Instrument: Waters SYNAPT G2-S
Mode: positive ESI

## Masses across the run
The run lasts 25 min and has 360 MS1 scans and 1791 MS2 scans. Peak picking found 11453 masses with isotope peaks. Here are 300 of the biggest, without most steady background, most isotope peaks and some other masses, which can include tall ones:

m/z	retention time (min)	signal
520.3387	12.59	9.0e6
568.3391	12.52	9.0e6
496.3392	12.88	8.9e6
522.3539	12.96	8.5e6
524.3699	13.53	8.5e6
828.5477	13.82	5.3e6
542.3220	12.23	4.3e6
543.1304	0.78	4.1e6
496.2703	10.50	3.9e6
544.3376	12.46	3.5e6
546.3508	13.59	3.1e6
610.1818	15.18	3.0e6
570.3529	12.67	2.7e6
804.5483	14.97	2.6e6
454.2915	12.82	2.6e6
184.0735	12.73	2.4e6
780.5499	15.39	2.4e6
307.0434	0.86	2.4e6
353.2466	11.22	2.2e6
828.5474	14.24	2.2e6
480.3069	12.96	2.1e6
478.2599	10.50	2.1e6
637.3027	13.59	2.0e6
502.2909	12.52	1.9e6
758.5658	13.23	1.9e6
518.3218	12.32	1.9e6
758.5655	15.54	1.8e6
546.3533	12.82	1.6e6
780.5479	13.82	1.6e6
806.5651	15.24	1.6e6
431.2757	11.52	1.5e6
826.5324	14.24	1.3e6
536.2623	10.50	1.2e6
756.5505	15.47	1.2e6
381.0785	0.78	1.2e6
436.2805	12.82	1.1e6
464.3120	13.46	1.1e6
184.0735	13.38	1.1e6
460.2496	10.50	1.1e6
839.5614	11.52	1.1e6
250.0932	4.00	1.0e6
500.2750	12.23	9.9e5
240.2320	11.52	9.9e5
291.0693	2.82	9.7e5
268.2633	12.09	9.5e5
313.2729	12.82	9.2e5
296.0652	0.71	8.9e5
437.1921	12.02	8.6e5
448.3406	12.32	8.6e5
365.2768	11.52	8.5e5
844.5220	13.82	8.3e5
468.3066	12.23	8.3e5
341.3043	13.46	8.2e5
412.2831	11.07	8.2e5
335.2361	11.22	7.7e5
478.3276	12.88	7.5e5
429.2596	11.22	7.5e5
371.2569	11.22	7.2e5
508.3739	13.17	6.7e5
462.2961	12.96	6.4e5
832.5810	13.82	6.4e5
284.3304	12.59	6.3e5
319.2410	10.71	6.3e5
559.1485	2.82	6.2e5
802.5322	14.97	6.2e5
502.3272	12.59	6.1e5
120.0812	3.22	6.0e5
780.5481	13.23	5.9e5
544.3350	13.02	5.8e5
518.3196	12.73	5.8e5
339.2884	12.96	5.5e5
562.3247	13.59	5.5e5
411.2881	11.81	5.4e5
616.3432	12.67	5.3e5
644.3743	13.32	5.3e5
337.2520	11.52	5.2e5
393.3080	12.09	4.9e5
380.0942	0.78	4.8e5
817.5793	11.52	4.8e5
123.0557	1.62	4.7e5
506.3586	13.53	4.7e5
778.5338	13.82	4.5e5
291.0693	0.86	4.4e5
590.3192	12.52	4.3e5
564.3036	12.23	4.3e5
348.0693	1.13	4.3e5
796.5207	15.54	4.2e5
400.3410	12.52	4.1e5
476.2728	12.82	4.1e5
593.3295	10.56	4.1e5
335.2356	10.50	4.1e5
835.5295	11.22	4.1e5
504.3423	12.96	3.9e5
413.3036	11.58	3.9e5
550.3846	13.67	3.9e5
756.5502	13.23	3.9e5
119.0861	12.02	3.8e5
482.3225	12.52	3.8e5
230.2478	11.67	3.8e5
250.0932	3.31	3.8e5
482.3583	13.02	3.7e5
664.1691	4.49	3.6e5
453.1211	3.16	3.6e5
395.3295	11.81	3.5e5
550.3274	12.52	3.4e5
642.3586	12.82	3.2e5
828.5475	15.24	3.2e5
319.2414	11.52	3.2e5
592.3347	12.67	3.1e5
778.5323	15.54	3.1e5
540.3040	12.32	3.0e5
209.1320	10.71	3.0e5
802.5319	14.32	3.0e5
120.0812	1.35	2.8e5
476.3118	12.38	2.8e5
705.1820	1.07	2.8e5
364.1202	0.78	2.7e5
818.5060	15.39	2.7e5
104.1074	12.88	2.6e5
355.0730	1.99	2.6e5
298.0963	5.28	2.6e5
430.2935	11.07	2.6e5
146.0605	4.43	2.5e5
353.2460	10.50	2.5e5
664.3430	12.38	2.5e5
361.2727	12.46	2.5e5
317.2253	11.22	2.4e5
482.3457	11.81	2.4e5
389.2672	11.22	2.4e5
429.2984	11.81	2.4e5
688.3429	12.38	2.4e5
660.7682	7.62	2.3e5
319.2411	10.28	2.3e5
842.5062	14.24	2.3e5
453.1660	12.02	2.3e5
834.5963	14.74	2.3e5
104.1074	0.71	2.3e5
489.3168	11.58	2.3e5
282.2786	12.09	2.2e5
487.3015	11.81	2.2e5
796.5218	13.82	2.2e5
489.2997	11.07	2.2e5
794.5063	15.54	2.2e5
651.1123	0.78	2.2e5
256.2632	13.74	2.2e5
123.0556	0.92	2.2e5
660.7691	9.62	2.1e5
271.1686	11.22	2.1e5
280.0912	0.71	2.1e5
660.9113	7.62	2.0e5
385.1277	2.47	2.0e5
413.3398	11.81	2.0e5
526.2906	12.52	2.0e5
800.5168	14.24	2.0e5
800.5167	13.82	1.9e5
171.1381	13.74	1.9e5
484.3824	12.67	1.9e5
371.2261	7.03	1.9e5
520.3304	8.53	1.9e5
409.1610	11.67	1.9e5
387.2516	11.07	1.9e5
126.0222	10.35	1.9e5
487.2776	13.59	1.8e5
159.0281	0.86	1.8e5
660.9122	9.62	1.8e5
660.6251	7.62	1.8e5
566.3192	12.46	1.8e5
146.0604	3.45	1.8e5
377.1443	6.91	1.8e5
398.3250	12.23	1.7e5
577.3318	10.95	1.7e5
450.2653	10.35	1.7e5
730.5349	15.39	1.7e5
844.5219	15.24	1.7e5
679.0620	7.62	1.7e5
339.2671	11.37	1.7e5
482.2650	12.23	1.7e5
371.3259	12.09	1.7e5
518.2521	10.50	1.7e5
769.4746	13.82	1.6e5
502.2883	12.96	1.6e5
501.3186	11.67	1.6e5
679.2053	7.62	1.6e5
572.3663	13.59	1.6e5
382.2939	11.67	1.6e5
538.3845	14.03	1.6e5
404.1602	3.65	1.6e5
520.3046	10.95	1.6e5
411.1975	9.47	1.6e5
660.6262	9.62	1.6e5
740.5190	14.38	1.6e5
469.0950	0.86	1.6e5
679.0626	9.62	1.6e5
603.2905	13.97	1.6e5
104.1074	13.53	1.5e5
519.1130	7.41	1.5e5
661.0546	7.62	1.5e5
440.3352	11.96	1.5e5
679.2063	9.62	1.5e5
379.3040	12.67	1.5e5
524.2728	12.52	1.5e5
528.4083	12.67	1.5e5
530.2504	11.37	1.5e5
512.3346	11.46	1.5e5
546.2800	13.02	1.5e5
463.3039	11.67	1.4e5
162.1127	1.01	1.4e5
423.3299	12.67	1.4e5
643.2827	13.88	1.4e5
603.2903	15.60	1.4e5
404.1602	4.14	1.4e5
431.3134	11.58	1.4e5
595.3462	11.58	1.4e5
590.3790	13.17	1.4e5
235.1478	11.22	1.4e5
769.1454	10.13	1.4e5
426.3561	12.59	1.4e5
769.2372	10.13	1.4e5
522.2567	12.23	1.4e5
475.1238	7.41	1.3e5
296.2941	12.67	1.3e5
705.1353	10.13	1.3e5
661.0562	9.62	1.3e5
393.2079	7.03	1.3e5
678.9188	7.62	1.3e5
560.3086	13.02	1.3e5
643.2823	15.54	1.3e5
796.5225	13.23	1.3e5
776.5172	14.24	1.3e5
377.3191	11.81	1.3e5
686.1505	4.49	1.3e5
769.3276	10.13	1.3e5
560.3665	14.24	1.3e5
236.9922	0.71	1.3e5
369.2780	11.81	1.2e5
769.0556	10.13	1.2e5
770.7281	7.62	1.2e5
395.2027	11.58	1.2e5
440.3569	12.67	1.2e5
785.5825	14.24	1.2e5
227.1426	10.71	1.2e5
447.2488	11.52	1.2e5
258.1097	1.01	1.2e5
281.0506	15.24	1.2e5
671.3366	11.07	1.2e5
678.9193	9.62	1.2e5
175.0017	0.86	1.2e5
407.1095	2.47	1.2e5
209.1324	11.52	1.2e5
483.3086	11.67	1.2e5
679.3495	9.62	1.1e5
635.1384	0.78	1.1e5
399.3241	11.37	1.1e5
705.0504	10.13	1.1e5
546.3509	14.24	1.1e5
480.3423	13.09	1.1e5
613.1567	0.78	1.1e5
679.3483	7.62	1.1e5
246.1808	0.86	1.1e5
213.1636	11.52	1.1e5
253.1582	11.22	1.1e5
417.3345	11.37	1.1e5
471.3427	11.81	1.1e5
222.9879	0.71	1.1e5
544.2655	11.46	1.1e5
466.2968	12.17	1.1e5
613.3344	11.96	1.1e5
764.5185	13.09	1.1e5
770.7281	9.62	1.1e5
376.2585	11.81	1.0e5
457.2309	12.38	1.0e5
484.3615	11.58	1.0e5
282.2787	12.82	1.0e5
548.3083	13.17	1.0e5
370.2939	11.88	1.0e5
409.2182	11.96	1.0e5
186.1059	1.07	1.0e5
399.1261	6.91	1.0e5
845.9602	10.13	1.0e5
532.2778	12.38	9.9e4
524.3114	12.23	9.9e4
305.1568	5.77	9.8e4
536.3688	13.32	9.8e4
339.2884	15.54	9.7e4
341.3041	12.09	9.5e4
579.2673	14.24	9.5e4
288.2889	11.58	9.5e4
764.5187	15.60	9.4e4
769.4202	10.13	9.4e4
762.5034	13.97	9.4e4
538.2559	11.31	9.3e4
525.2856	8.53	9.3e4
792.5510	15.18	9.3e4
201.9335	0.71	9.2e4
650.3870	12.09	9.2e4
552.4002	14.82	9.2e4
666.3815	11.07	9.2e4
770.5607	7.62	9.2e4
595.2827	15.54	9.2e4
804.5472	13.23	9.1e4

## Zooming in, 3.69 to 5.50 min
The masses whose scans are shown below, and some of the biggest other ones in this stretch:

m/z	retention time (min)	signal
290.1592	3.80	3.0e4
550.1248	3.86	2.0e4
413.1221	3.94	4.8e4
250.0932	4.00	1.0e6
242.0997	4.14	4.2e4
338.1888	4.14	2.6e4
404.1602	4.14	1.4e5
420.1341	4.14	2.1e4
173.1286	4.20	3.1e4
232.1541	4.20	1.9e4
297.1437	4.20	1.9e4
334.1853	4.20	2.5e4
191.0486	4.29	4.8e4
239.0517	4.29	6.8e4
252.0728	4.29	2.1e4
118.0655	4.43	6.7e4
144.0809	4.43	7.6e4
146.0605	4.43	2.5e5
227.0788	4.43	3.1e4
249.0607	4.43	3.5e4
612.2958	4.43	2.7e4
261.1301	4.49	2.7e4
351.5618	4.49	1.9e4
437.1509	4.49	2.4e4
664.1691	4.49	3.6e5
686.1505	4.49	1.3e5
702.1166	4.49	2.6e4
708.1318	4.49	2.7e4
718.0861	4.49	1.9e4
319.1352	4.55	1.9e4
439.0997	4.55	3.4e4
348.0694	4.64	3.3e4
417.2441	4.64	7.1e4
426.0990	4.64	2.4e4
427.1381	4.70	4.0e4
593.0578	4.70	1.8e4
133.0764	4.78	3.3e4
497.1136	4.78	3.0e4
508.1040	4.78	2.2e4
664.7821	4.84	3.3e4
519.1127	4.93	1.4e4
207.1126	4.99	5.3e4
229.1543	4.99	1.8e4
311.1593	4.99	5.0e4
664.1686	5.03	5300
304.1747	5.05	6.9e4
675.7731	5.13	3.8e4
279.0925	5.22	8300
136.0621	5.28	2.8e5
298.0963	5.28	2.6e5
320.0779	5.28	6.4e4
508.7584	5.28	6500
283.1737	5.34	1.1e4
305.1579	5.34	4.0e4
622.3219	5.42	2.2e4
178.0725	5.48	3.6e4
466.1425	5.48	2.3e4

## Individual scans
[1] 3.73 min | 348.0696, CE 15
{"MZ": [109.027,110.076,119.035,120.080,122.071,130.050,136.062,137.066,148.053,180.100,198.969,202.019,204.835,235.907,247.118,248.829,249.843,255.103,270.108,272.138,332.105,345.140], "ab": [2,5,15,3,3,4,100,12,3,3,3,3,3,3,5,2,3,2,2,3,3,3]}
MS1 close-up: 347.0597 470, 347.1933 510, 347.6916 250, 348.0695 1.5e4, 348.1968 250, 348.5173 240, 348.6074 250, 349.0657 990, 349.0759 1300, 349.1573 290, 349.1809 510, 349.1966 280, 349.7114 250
Ion formula C10H15N5O7P+; adduct and structure open. Estimated probability 0.99.
Assigned peaks:
- 119.035 C5H3N4+
- 136.062 C5H6N5+
Structure candidates for C10H14N5O7P [M+H]+, most likely first:
- 0.07 2'-Adenylic acid, Nc1ncnc2c1ncn2C1OC(CO)C(O)C1OP(=O)(O)O
- 0.03 7-(5-O-phosphono-ribofuranosyl)-7H-purin-2-amine, N=c1nc2ncn(C3OC(COP(=O)(O)O)C(O)C3O)c2c[nH]1
- 0.90 none of these

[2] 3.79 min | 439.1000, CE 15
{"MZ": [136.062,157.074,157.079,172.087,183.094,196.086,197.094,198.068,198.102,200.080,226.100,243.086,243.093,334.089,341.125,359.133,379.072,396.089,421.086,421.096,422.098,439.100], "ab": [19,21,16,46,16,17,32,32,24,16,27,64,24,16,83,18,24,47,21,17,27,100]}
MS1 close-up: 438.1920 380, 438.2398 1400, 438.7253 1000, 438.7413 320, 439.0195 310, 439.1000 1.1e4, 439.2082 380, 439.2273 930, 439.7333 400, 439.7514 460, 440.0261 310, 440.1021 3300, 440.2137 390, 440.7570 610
Ion formula C17H20N4O8P+; adduct and structure open.

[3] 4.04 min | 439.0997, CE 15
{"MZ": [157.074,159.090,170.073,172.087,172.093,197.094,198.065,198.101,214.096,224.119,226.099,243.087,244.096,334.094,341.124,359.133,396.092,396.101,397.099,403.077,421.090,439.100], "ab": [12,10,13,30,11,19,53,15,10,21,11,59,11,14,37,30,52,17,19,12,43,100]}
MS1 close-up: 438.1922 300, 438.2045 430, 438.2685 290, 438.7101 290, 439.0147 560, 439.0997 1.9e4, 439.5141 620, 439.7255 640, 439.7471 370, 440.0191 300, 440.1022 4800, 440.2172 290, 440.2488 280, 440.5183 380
Likely formula C17H19N4O8P ([M+H]+, ion C17H20N4O8P+).

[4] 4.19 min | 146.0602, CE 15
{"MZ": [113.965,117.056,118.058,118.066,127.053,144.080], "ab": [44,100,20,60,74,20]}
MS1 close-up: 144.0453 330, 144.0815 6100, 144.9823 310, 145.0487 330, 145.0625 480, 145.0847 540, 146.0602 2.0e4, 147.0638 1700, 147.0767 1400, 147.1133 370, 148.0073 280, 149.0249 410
Ion formula C9H8NO+; adduct and structure open. This scan alone may not settle the call.

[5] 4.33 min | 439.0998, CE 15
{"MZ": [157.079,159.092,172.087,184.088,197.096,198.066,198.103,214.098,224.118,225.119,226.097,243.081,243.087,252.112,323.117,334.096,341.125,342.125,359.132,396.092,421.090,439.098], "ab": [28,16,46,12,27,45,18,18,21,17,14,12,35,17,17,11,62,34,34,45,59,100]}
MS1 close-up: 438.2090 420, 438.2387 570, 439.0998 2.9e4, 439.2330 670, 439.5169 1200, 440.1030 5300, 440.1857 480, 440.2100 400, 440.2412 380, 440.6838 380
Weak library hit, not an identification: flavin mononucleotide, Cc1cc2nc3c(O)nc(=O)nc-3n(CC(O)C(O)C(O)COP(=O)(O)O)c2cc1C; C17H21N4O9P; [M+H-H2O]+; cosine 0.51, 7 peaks. Formula: undetermined. Precursor loses H2O to 421.090, H3PO4 to 341.125. Small ions: 172.087 C10H10N3+, 159.092 C10H11N2+. Possible markers: 159.092 (tryptophan immonium).

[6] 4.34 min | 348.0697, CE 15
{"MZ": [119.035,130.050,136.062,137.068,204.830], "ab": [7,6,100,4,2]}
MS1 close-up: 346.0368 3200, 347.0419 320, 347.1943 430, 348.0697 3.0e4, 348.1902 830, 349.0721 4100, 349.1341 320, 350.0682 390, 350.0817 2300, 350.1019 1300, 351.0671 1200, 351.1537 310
[M+H]+ of C10H14N5O7P; probably adenosine 5'-monophosphate, Nc1ncnc2c1ncn2C1OC(COP(=O)(O)O)C(O)C1O or a near isomer. Estimated probability 0.83.
Assigned peaks:
- 119.035 C5H3N4+
- 130.050 C5H8NO3+
- 136.062 C5H6N5+
Structure candidates for C10H14N5O7P [M+H]+, most likely first:
- 0.28 adenosine 5'-monophosphate, Nc1ncnc2c1ncn2C1OC(COP(=O)(O)O)C(O)C1O
- 0.05 3'-AMP, Nc1ncnc2c1ncn2C1OC(CO)C(OP(=O)(O)O)C1O
- 0.04 2'-Adenylic acid, Nc1ncnc2c1ncn2C1OC(CO)C(O)C1OP(=O)(O)O
- 0.63 none of these

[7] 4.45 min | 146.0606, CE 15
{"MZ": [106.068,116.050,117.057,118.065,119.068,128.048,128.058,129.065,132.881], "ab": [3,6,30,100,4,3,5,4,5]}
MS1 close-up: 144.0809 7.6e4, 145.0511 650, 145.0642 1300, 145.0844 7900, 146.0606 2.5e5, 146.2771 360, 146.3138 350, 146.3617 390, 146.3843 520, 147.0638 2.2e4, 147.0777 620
Ion formula C9H8NO+; adduct and structure open. Estimated probability 1.00.
Assigned peaks:
- 116.050 C8H6N+
- 117.057 C8H7N+•
- 118.065 C8H8N+

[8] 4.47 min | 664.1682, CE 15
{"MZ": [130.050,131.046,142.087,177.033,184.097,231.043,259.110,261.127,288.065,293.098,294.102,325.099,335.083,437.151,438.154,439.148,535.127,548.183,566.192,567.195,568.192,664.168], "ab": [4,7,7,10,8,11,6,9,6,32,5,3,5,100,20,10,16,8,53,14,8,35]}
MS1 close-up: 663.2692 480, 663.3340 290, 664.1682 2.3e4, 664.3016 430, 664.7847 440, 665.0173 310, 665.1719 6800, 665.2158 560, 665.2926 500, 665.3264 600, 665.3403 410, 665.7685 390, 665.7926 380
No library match. Formula: undetermined. Precursor loses C5H7NO3 to 535.127. Small ions: 142.087 C7H12NO2+.

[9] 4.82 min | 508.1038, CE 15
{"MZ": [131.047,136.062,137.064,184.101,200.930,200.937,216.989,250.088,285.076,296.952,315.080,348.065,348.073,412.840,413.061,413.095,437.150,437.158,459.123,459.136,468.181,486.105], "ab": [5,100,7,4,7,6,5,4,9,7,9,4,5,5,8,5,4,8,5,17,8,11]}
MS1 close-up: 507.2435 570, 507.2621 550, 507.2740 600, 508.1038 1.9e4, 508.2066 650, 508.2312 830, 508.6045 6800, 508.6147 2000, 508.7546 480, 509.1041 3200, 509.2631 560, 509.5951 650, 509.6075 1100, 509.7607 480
Likely multiply charged ion. Another ion of the same compound would help confirm this. Estimated probability 0.90.

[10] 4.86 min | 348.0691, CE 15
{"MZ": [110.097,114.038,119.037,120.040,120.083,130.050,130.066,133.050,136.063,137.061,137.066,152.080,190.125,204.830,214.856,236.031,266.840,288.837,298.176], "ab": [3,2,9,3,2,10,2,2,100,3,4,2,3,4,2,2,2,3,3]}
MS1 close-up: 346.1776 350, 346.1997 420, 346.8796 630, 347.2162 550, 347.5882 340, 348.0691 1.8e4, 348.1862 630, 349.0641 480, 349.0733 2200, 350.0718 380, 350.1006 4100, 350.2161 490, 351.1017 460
Likely formula C10H14N5O7P ([M+H]+, ion C10H15N5O7P+). Estimated probability 0.76.
Assigned peaks:
- 130.050 C5H8NO3+

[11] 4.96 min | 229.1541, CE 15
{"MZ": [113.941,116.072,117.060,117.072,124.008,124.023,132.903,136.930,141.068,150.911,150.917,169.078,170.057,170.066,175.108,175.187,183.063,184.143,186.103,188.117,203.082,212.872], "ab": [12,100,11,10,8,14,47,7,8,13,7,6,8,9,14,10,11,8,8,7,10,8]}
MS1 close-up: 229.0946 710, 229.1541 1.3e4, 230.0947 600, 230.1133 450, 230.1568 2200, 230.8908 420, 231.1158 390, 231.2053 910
Ion formula probably C11H21N2O3+. This scan alone may not settle the call. Much of the strong signal is not assigned to this ion.

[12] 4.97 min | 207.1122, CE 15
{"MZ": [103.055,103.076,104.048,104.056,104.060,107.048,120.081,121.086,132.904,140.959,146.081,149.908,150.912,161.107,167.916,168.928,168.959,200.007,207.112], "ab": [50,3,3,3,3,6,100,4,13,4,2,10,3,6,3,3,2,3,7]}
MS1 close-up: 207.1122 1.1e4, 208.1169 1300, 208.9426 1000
Ion formula probably C11H15N2O2+. Estimated probability 0.62. Likely class: Carboxylic acids and derivatives.
Assigned peaks:
- 103.055 C8H7+
- 120.081 C8H10N+
- 161.107 C10H13N2+
- 207.112 C11H15N2O2+ (precursor)

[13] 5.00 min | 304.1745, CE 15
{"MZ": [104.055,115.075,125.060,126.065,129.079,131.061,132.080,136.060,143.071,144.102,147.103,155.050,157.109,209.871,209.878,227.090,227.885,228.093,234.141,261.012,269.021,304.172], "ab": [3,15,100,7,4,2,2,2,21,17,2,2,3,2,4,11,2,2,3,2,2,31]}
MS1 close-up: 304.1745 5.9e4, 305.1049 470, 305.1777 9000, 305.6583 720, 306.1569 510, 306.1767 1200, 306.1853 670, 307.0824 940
Ion formula probably C14H26NO6+. The call may need more than this one scan. Estimated probability 0.61.
Assigned peaks:
- 115.075 C6H11O2+
- 125.060 C7H9O2+
- 143.071 C7H11O3+
- 144.102 C7H14NO2+

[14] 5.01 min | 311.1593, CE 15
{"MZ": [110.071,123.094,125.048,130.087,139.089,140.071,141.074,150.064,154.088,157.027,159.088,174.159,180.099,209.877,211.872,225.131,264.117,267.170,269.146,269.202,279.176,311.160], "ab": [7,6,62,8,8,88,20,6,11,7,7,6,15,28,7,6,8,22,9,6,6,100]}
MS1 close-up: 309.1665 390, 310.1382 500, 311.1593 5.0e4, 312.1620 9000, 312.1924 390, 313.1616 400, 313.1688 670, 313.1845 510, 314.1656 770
Likely formula C15H22N2O5 ([M+H]+, ion C15H23N2O5+). This scan alone may not settle the call. Estimated probability 0.82.
Assigned peaks:
- 125.048 C6H7NO2+•
- 130.087 C6H12NO2+
- 140.071 C7H10NO2+
- 267.170 C14H23N2O3+
- 311.160 C15H23N2O5+ (precursor)

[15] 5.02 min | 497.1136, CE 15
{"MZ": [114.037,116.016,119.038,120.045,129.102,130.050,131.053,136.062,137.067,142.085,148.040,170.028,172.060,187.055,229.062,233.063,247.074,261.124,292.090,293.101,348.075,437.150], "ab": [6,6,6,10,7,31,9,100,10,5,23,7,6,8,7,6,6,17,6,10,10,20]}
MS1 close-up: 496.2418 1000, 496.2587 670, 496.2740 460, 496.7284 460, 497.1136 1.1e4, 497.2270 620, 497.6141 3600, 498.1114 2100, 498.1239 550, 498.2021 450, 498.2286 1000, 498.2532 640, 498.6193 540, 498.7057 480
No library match. Formula: undetermined. Small ions: 130.050 C5H8NO3+, 129.102 C6H13N2O+. The spectrum may be mixed.

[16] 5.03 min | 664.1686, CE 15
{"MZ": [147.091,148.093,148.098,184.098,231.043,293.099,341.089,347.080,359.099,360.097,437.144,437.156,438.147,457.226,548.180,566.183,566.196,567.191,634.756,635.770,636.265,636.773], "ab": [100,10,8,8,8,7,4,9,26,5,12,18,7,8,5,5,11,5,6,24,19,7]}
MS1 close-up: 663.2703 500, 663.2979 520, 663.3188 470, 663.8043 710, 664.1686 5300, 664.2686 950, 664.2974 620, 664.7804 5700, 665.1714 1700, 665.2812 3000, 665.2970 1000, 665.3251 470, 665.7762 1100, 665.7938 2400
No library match. Formula: undetermined. Small ions: 147.091 C9H11N2+. The spectrum may be mixed.

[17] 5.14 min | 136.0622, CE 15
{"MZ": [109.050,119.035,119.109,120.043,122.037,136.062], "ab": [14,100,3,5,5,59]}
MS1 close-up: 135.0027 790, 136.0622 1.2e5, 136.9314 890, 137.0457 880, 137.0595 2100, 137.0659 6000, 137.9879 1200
Ion formula C5H6N5+; adduct and structure open. Estimated probability 0.98. Likely class: Imidazopyrimidines.
Assigned peaks:
- 119.035 C5H3N4+
- 136.062 C5H6N5+ (precursor)

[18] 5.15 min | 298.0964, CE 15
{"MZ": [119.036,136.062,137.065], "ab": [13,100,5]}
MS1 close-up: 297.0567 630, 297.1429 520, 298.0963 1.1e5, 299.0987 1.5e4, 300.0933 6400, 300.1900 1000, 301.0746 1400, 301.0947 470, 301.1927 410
[M+H]+ of C11H15N5O3S, probably 5'-methylthioadenosine, CSCC1OC(n2cnc3c(N)ncnc32)C(O)C1O. Estimated probability 0.73.
Assigned peaks:
- 119.036 C5H3N4+
- 136.062 C5H6N5+ protonated adenine
Structure candidates for C11H15N5O3S [M+H]+, most likely first:
- 0.73 5'-methylthioadenosine, CSCC1OC(n2cnc3c(N)ncnc32)C(O)C1O
- 0.27 none of these

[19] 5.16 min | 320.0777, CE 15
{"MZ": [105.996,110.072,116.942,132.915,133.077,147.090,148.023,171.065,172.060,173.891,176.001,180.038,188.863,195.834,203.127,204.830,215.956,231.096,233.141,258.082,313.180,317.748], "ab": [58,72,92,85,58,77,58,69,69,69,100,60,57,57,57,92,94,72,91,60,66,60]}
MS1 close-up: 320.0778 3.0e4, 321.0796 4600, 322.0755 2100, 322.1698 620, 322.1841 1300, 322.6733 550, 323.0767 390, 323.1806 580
Appears at about the same time as scan 18, and the two masses fit one molecule, C11H15N5O3S, as [M+H]+ there and [M+Na]+ here. That would make the ion C11H15N5NaO3S+.

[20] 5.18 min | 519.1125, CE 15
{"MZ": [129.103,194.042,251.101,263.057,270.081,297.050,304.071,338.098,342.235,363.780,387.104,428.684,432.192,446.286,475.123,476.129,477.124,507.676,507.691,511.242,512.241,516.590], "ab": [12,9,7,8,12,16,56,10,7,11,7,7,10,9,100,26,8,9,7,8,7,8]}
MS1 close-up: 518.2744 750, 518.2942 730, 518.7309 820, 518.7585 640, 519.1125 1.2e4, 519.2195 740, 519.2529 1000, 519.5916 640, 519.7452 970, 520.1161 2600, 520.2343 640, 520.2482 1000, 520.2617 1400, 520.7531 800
Reads as iron adduct ion (FeC18H29N3O11+). This scan alone may not settle the call. Estimated probability 0.72. The spectrum may be mixed.

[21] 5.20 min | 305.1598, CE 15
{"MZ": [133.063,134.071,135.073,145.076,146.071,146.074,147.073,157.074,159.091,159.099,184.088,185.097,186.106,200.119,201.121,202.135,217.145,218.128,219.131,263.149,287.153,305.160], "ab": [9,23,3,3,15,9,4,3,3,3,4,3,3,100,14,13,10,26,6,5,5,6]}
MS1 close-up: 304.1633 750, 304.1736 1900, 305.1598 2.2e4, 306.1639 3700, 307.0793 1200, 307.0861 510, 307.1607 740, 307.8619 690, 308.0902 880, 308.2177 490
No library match. Tentative formulas, best first: C15H21N4O3+, score 0.77. If right, neutral C15H20N4O3, [M+H]+. Under C15H21N4O3+: assigned product ions: 218.128 C12H16N3O+, 217.145 C12H17N4+, 202.135 C12H16N3+, 200.119 C12H14N3+, 134.071 C7H8N3+.

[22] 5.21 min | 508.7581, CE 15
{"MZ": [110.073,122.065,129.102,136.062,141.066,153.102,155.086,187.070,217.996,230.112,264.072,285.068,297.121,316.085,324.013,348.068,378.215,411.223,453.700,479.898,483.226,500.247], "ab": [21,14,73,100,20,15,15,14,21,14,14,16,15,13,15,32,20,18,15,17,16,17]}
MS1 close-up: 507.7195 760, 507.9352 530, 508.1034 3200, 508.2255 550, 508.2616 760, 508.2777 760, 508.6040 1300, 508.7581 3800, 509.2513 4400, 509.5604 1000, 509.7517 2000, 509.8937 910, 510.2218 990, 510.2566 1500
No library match. Formula: undetermined. Small ions: 155.086 C12H11+, 141.066 C6H9N2O2+. The spectrum may be mixed.

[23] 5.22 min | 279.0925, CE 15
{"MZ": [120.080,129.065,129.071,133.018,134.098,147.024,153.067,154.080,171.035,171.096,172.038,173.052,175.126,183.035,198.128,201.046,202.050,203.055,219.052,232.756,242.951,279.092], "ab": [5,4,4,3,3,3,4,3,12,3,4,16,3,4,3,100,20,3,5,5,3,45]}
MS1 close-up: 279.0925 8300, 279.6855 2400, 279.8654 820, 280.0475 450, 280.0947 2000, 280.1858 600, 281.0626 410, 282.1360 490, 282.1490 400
[M+H]+ of C18H15OP; best candidate, uncertain: Triphenylphosphine oxide, O=P(c1ccccc1)(c1ccccc1)c1ccccc1. Estimated probability 0.70. Likely class: Benzene and substituted derivatives. This scan alone may not settle the call.
Assigned peaks:
- 201.046 C12H10OP+
- 279.092 C18H16OP+ (precursor)
Structure candidates for C18H15OP [M+H]+, most likely first:
- 0.70 Triphenylphosphine oxide, O=P(c1ccccc1)(c1ccccc1)c1ccccc1
- 0.30 none of these

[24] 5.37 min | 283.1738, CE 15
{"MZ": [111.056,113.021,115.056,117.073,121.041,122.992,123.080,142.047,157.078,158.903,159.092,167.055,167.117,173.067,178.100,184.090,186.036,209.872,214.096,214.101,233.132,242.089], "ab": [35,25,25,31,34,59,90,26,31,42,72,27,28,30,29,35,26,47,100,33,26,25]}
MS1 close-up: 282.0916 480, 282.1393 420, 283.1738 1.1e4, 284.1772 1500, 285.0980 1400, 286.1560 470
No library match. Formula: undetermined.

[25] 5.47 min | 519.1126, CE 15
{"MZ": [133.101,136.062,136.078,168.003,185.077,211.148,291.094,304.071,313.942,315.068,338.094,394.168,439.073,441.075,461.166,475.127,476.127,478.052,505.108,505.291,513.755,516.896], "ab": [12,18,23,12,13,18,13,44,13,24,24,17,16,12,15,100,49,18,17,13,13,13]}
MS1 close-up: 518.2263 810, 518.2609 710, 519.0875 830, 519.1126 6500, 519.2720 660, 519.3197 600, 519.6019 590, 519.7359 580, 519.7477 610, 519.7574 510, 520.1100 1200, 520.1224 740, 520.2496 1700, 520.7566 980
Reads as iron adduct ion (FeC18H29N3O11+). This scan alone may not settle the call. Estimated probability 0.71. The spectrum may be mixed.

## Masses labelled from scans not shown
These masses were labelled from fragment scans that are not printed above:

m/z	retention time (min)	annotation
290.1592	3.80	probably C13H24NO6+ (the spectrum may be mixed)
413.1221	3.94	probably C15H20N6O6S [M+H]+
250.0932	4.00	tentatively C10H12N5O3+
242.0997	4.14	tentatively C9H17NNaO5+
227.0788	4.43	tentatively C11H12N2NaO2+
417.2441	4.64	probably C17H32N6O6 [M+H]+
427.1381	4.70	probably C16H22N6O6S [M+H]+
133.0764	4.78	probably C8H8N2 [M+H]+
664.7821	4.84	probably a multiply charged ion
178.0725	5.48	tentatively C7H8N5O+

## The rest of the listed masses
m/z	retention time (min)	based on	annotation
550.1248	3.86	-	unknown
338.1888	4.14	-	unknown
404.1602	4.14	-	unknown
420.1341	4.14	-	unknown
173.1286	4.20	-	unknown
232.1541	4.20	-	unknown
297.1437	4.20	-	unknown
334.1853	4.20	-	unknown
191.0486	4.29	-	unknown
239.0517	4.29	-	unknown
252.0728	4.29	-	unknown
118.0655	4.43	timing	probably an in-source fragment of the molecule that gives 146.0605 (C9H8NO+)
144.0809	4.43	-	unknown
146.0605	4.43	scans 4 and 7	probably C9H8NO+
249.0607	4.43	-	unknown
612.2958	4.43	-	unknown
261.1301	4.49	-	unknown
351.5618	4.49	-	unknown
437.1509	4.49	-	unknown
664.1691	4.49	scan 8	unknown
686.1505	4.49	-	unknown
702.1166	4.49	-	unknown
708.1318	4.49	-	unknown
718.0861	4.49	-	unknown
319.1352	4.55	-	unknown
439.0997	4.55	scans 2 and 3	probably C17H19N4O8P [M+H]+
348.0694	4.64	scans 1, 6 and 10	likely adenosine 5'-monophosphate or an isomer, C10H14N5O7P [M+H]+
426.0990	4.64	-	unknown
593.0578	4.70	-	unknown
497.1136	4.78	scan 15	unknown
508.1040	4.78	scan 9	probably a multiply charged ion
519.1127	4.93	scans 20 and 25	probably an iron adduct ion
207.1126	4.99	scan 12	tentatively C11H15N2O2+
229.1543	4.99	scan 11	tentatively C11H21N2O3+ (the spectrum may be mixed)
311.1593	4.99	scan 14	probably C15H22N2O5 [M+H]+
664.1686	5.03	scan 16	unknown
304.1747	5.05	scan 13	tentatively C14H26NO6+
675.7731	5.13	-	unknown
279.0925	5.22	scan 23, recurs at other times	tentatively Triphenylphosphine oxide, C18H15OP [M+H]+, usually a lab contaminant (perhaps background, or a peak's tail)
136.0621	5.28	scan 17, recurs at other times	C5H6N5+ (perhaps background, or a peak's tail)
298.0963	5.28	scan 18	likely 5'-methylthioadenosine, C11H15N5O3S [M+H]+
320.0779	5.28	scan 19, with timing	probably [M+Na]+ of the molecule that gives 298.0963 (likely 5'-methylthioadenosine)
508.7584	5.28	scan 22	unknown
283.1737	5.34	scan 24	unknown
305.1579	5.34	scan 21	unknown
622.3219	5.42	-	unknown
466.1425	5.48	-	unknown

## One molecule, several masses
- At 5.28 min, 2 masses probably come from one molecule, likely 5'-methylthioadenosine (C11H15N5O3S): 298.0963 [M+H]+ and 320.0779 [M+Na]+.